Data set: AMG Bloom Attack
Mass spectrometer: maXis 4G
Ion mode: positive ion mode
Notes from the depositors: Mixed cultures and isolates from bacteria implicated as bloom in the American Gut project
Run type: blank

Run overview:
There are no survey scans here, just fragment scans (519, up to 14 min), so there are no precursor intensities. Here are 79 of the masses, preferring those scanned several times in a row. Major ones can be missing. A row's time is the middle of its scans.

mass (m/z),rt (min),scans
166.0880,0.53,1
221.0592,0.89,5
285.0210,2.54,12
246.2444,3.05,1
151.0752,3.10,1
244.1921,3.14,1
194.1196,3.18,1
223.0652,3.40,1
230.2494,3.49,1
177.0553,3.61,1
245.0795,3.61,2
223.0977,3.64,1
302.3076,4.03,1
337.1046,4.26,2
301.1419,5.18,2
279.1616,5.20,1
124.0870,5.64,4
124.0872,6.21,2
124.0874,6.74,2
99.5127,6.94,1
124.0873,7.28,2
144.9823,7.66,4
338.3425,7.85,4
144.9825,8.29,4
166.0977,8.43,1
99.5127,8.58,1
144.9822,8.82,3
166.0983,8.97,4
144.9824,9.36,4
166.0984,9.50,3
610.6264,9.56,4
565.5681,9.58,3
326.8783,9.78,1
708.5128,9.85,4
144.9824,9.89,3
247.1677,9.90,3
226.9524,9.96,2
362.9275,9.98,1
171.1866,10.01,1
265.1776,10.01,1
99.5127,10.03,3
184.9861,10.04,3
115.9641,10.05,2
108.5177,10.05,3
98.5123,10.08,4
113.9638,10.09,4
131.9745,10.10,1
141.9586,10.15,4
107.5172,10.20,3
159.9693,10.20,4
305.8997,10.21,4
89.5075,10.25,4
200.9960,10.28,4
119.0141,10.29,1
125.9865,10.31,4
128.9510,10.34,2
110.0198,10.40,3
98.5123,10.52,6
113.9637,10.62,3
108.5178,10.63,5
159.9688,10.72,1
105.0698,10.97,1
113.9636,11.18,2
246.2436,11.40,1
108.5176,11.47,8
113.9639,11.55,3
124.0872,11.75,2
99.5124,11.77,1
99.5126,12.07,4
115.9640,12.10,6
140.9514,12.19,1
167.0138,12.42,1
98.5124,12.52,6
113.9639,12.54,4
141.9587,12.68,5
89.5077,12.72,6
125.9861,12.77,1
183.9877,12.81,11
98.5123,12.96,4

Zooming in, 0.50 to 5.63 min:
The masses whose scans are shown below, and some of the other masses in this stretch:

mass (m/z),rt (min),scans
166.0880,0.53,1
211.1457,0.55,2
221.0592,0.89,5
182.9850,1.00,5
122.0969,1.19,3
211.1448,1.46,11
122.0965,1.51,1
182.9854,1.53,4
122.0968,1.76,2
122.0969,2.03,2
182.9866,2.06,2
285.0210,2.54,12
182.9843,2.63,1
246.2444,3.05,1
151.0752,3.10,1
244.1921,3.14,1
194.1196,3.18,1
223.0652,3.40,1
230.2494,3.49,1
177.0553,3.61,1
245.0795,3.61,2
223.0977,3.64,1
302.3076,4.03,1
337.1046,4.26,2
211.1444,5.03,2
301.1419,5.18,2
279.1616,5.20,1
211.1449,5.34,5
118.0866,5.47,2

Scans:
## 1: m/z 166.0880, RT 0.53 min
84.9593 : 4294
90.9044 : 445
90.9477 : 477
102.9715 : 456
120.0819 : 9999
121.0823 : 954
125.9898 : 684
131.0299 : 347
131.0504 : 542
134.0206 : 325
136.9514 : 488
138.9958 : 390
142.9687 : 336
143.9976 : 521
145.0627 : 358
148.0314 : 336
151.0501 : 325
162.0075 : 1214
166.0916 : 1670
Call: Likely Phenylalanine, NC(Cc1ccccc1)C(=O)O (C9H11NO2, [M+H]+). Estimated probability 0.86. Class: Carboxylic acids and derivatives. A better scan would help confirm this.
Peak formulas, by exact mass:
131.0504: C9H7O+ (loss of H2O + NH3)
120.0819: C8H10N+ phenylalanine immonium
Ranked candidates for C9H11NO2 [M+H]+:
Phenylalanine, NC(Cc1ccccc1)C(=O)O (86%)
other (14%)

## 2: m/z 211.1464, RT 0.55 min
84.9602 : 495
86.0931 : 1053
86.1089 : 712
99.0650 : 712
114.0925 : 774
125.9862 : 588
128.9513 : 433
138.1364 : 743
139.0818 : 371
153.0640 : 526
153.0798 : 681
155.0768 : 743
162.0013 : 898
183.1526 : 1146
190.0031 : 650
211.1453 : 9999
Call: Ion formula probably C11H19N2O2+. A better scan would help confirm this.

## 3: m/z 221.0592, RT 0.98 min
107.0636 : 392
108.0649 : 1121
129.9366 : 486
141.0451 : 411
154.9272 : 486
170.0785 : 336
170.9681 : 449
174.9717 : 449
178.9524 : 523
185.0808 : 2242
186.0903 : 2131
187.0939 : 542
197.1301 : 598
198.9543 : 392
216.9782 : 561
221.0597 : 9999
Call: Ion formula probably C10H10ClN4+.

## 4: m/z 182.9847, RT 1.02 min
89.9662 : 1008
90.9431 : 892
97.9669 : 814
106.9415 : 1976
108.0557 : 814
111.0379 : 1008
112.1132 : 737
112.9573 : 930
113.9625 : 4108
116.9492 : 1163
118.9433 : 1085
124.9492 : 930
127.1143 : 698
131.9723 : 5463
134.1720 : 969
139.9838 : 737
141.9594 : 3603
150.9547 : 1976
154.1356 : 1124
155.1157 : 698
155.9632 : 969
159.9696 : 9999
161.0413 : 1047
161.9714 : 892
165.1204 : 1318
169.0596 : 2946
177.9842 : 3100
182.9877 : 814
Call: Likely inorganic or metal-containing ion. A better scan would help confirm this. Estimated probability 0.78.

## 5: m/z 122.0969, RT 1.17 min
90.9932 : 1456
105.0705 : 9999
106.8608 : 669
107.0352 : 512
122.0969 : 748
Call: Composition C8H12N+; not identified further. Estimated probability 0.93.
Peak formulas, by exact mass:
122.0969: C8H12N+ precursor
105.0705: C8H9+ (loss of NH3)

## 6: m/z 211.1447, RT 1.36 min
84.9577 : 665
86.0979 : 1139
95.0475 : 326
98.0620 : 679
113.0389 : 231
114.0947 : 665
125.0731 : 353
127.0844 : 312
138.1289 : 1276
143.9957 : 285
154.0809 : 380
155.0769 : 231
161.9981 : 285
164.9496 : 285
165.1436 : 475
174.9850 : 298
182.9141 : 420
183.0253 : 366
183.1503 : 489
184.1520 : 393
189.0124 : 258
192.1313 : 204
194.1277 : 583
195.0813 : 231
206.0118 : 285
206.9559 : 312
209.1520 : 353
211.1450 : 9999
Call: [M+H]+ of C11H18N2O2; a weak lead is Cyclo(proline-leucine), CC(C)CC1NC(=O)C2CCCN2C1=O or something close to it.

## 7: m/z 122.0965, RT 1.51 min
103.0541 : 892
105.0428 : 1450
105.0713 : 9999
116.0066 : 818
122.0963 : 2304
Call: Composition C8H12N+; not identified further. Estimated probability 1.00.
Peak formulas, by exact mass:
122.0963: C8H12N+ precursor
105.0713: C8H9+ (loss of NH3)

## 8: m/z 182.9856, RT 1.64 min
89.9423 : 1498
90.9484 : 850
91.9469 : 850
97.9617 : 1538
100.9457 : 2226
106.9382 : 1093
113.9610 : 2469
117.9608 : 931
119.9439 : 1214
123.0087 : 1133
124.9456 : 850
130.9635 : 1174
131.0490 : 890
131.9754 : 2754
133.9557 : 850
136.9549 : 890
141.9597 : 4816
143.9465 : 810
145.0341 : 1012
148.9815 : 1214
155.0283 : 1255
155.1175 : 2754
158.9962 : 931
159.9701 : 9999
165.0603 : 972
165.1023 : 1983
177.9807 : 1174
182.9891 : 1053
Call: Likely inorganic or metal-containing ion. A better scan would help confirm this. Estimated probability 0.78.

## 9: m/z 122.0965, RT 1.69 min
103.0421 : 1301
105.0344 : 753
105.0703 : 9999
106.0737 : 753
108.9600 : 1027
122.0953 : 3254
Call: Composition C8H12N+; not identified further. Estimated probability 1.00.
Peak formulas, by exact mass:
122.0953: C8H12N+ precursor
105.0703: C8H9+ (loss of NH3)

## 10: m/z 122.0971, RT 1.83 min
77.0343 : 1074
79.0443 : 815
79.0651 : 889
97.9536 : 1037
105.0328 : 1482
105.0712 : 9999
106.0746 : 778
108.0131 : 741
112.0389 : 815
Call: Composition C8H12N+; not identified further. Estimated probability 0.98.
Peak formulas, by exact mass:
105.0712: C8H9+ (loss of NH3)

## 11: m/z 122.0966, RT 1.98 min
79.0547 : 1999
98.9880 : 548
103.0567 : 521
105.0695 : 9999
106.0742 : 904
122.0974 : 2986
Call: Composition C8H12N+; not identified further. Estimated probability 1.00. Class: Benzene and substituted derivatives.
Peak formulas, by exact mass:
122.0974: C8H12N+ precursor
105.0695: C8H9+ (loss of NH3)
79.0547: C6H7+ (loss of C2H5N)

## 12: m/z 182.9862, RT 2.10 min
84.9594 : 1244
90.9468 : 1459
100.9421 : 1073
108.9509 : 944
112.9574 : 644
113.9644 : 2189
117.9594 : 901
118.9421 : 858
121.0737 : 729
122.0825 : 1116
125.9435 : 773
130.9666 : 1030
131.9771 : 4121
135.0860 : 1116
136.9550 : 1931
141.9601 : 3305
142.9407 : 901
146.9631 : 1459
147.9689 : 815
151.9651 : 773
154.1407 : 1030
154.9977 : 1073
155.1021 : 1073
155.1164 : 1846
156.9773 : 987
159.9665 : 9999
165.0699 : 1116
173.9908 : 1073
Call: Likely inorganic or metal-containing ion. A better scan would help confirm this. Estimated probability 0.78.

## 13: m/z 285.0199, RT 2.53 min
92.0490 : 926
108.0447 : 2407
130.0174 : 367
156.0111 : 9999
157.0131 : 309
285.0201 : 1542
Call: Sulfachloropyridazine, C10H9ClN4O2S, [M+H]+, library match (level 2). SMILES Nc1ccc(S(=O)(=O)Nc2ccc(Cl)nn2)cc1 Could also be Sulfaclozine (Nc1ccc(S(=O)(=O)Nc2cncc(Cl)n2)cc1). (Benzene and substituted derivatives).
Peak formulas, by exact mass:
285.0201: C10H10ClN4O2S+ precursor
156.0111: C6H6NO2S+
130.0174: C4H5ClN3+
108.0447: C6H6NO+
92.0490: C6H6N+

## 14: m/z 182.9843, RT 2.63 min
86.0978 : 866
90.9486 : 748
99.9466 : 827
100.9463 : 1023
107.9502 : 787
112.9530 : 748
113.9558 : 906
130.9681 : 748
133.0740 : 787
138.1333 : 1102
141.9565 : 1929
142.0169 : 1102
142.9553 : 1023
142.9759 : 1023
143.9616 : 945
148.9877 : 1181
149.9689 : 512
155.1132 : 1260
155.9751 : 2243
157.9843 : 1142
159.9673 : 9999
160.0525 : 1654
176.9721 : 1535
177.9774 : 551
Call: Likely inorganic or metal-containing ion. A better scan would help confirm this. Estimated probability 0.78.

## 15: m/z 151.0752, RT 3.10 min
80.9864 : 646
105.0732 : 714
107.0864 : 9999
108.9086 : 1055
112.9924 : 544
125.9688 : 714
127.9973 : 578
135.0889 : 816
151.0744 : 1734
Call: Ion C9H11O2+, likely [M+H]+ of C9H10O2; structure open. Estimated probability 0.99.
Peak formulas, by exact mass:
151.0744: C9H11O2+ precursor
107.0864: C8H11+ (loss of CO2)
Ranked candidates for C9H10O2 [M+H]+:
Hydrocinnamic acid, O=C(O)CCc1ccccc1 (45%)
3,5-dimethylbenzoic acid, Cc1cc(C)cc(C(=O)O)c1 (5%)
other (50%)

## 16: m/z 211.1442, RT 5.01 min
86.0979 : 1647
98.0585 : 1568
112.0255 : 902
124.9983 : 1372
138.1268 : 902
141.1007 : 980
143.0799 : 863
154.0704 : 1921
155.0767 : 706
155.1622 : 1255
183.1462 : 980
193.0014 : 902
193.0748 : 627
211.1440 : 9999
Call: Ion C11H19N2O2+, likely [M+H]+ of C11H18N2O2; structure open.

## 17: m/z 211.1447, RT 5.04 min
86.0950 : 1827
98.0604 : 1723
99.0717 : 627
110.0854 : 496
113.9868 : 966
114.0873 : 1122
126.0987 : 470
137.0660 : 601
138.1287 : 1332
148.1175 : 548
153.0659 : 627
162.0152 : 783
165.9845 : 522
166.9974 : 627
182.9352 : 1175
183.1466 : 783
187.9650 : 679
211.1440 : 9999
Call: [M+H]+ of C11H18N2O2; a weak lead is Cyclo(proline-leucine), CC(C)CC1NC(=O)C2CCCN2C1=O or something close to it.

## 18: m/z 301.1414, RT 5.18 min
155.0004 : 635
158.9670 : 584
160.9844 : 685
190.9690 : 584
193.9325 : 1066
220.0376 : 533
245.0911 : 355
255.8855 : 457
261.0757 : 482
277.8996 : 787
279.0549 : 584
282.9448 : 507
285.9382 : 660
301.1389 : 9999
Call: Ion formula probably C16H22NaO4+. A better scan would help confirm this.

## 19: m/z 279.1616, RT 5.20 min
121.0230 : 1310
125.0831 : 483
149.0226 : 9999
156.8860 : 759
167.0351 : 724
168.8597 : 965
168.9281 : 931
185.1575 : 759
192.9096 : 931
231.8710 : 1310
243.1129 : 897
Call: Ion C16H23O4+, likely [M+H]+ of C16H22O4; structure open. Estimated probability 0.95. Class: Benzene and substituted derivatives.
Peak formulas, by exact mass:
167.0351: C8H7O4+
149.0226: C8H5O3+
Ranked candidates for C16H22O4 [M+H]+:
Diisobutyl phthalate, CC(C)COC(=O)c1ccccc1C(=O)OCC(C)C (26%)
Dibutyl phthalate, CCCCOC(=O)c1ccccc1C(=O)OCCCC (6%)
Octyl hydrogen phthalate, CCCCCCCCOC(=O)c1ccccc1C(=O)O (3%)
other (65%)

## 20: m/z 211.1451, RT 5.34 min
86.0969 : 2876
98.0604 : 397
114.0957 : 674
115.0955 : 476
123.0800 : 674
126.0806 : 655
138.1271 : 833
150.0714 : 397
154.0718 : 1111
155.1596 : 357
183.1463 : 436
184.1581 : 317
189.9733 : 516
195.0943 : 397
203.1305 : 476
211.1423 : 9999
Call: [M+H]+ of C11H18N2O2; probably Cyclo(proline-leucine), CC(C)CC1NC(=O)C2CCCN2C1=O or a near isomer. Estimated probability 0.83. Class: Carboxylic acids and derivatives.
Peak formulas, by exact mass:
211.1423: C11H19N2O2+ precursor
138.1271: C9H16N+ (loss of C2H3NO2)
123.0800: C8H11O+ (loss of C3H8N2O)
98.0604: C5H8NO+
86.0969: C5H12N+
Ranked candidates for C11H18N2O2 [M+H]+:
Cyclo(proline-leucine), CC(C)CC1NC(=O)C2CCCN2C1=O (44%)
CCCCC1NC(=O)C2CCCN2C1=O (7%)
other (49%)

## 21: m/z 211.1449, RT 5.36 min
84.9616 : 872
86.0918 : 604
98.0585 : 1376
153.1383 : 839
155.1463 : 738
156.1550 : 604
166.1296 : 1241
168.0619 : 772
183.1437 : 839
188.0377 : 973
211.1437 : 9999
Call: Ion formula probably C11H19N2O2+.

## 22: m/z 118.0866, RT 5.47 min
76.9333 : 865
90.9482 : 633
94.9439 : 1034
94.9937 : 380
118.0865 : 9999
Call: Composition C5H12NO2+; not identified further.

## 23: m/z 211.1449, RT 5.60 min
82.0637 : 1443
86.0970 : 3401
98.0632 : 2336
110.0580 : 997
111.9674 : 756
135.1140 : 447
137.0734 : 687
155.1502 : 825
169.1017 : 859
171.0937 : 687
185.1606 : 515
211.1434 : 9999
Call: Composition C11H19N2O2+; not identified further. A better scan would help confirm this.

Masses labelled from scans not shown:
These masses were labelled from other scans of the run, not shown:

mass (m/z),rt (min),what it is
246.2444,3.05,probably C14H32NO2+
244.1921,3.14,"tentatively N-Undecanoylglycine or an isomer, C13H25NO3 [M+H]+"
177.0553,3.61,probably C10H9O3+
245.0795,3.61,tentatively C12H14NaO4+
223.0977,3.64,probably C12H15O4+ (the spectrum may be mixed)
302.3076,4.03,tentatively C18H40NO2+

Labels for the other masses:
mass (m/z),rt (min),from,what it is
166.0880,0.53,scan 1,"likely Phenylalanine, C9H11NO2 [M+H]+"
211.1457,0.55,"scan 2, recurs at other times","tentatively C11H19N2O2+ (perhaps background, or a peak's tail)"
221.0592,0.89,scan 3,tentatively C10H10ClN4+
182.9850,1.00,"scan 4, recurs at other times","probably an inorganic or metal-containing ion (perhaps background, or a peak's tail)"
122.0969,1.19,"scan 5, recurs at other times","C8H12N+ (perhaps background, or a peak's tail)"
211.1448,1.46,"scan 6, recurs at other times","tentatively Cyclo(proline-leucine) or an isomer, C11H18N2O2 [M+H]+ (perhaps background, or a peak's tail)"
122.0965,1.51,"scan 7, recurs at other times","C8H12N+ (perhaps background, or a peak's tail)"
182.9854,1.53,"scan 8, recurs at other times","probably an inorganic or metal-containing ion (perhaps background, or a peak's tail)"
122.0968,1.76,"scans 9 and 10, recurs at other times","C8H12N+ (perhaps background, or a peak's tail)"
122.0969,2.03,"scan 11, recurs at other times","C8H12N+ (perhaps background, or a peak's tail)"
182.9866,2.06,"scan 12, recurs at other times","probably an inorganic or metal-containing ion (perhaps background, or a peak's tail)"
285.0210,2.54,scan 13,"putatively Sulfachloropyridazine or an isomer, C10H9ClN4O2S [M+H]+, often an added standard"
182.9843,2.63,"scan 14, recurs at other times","probably an inorganic or metal-containing ion (perhaps background, or a peak's tail)"
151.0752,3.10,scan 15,probably C9H10O2 [M+H]+
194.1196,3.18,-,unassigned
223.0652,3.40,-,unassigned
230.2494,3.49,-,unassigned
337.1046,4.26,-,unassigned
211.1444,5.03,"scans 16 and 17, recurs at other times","tentatively Cyclo(proline-leucine) or an isomer, C11H18N2O2 [M+H]+ (perhaps background, or a peak's tail)"
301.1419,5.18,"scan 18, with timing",probably [M+Na]+ of the molecule that gives 279.1616 (C16H22O4)
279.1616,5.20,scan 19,probably C16H22O4 [M+H]+
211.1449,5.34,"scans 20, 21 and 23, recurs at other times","likely Cyclo(proline-leucine) or an isomer, C11H18N2O2 [M+H]+ (perhaps background, or a peak's tail)"
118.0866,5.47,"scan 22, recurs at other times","probably C5H12NO2+ (perhaps background, or a peak's tail)"

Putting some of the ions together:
- At 5.20 min, 2 masses probably come from one molecule, C16H22O4: 279.1616 [M+H]+ and 301.1419 [M+Na]+.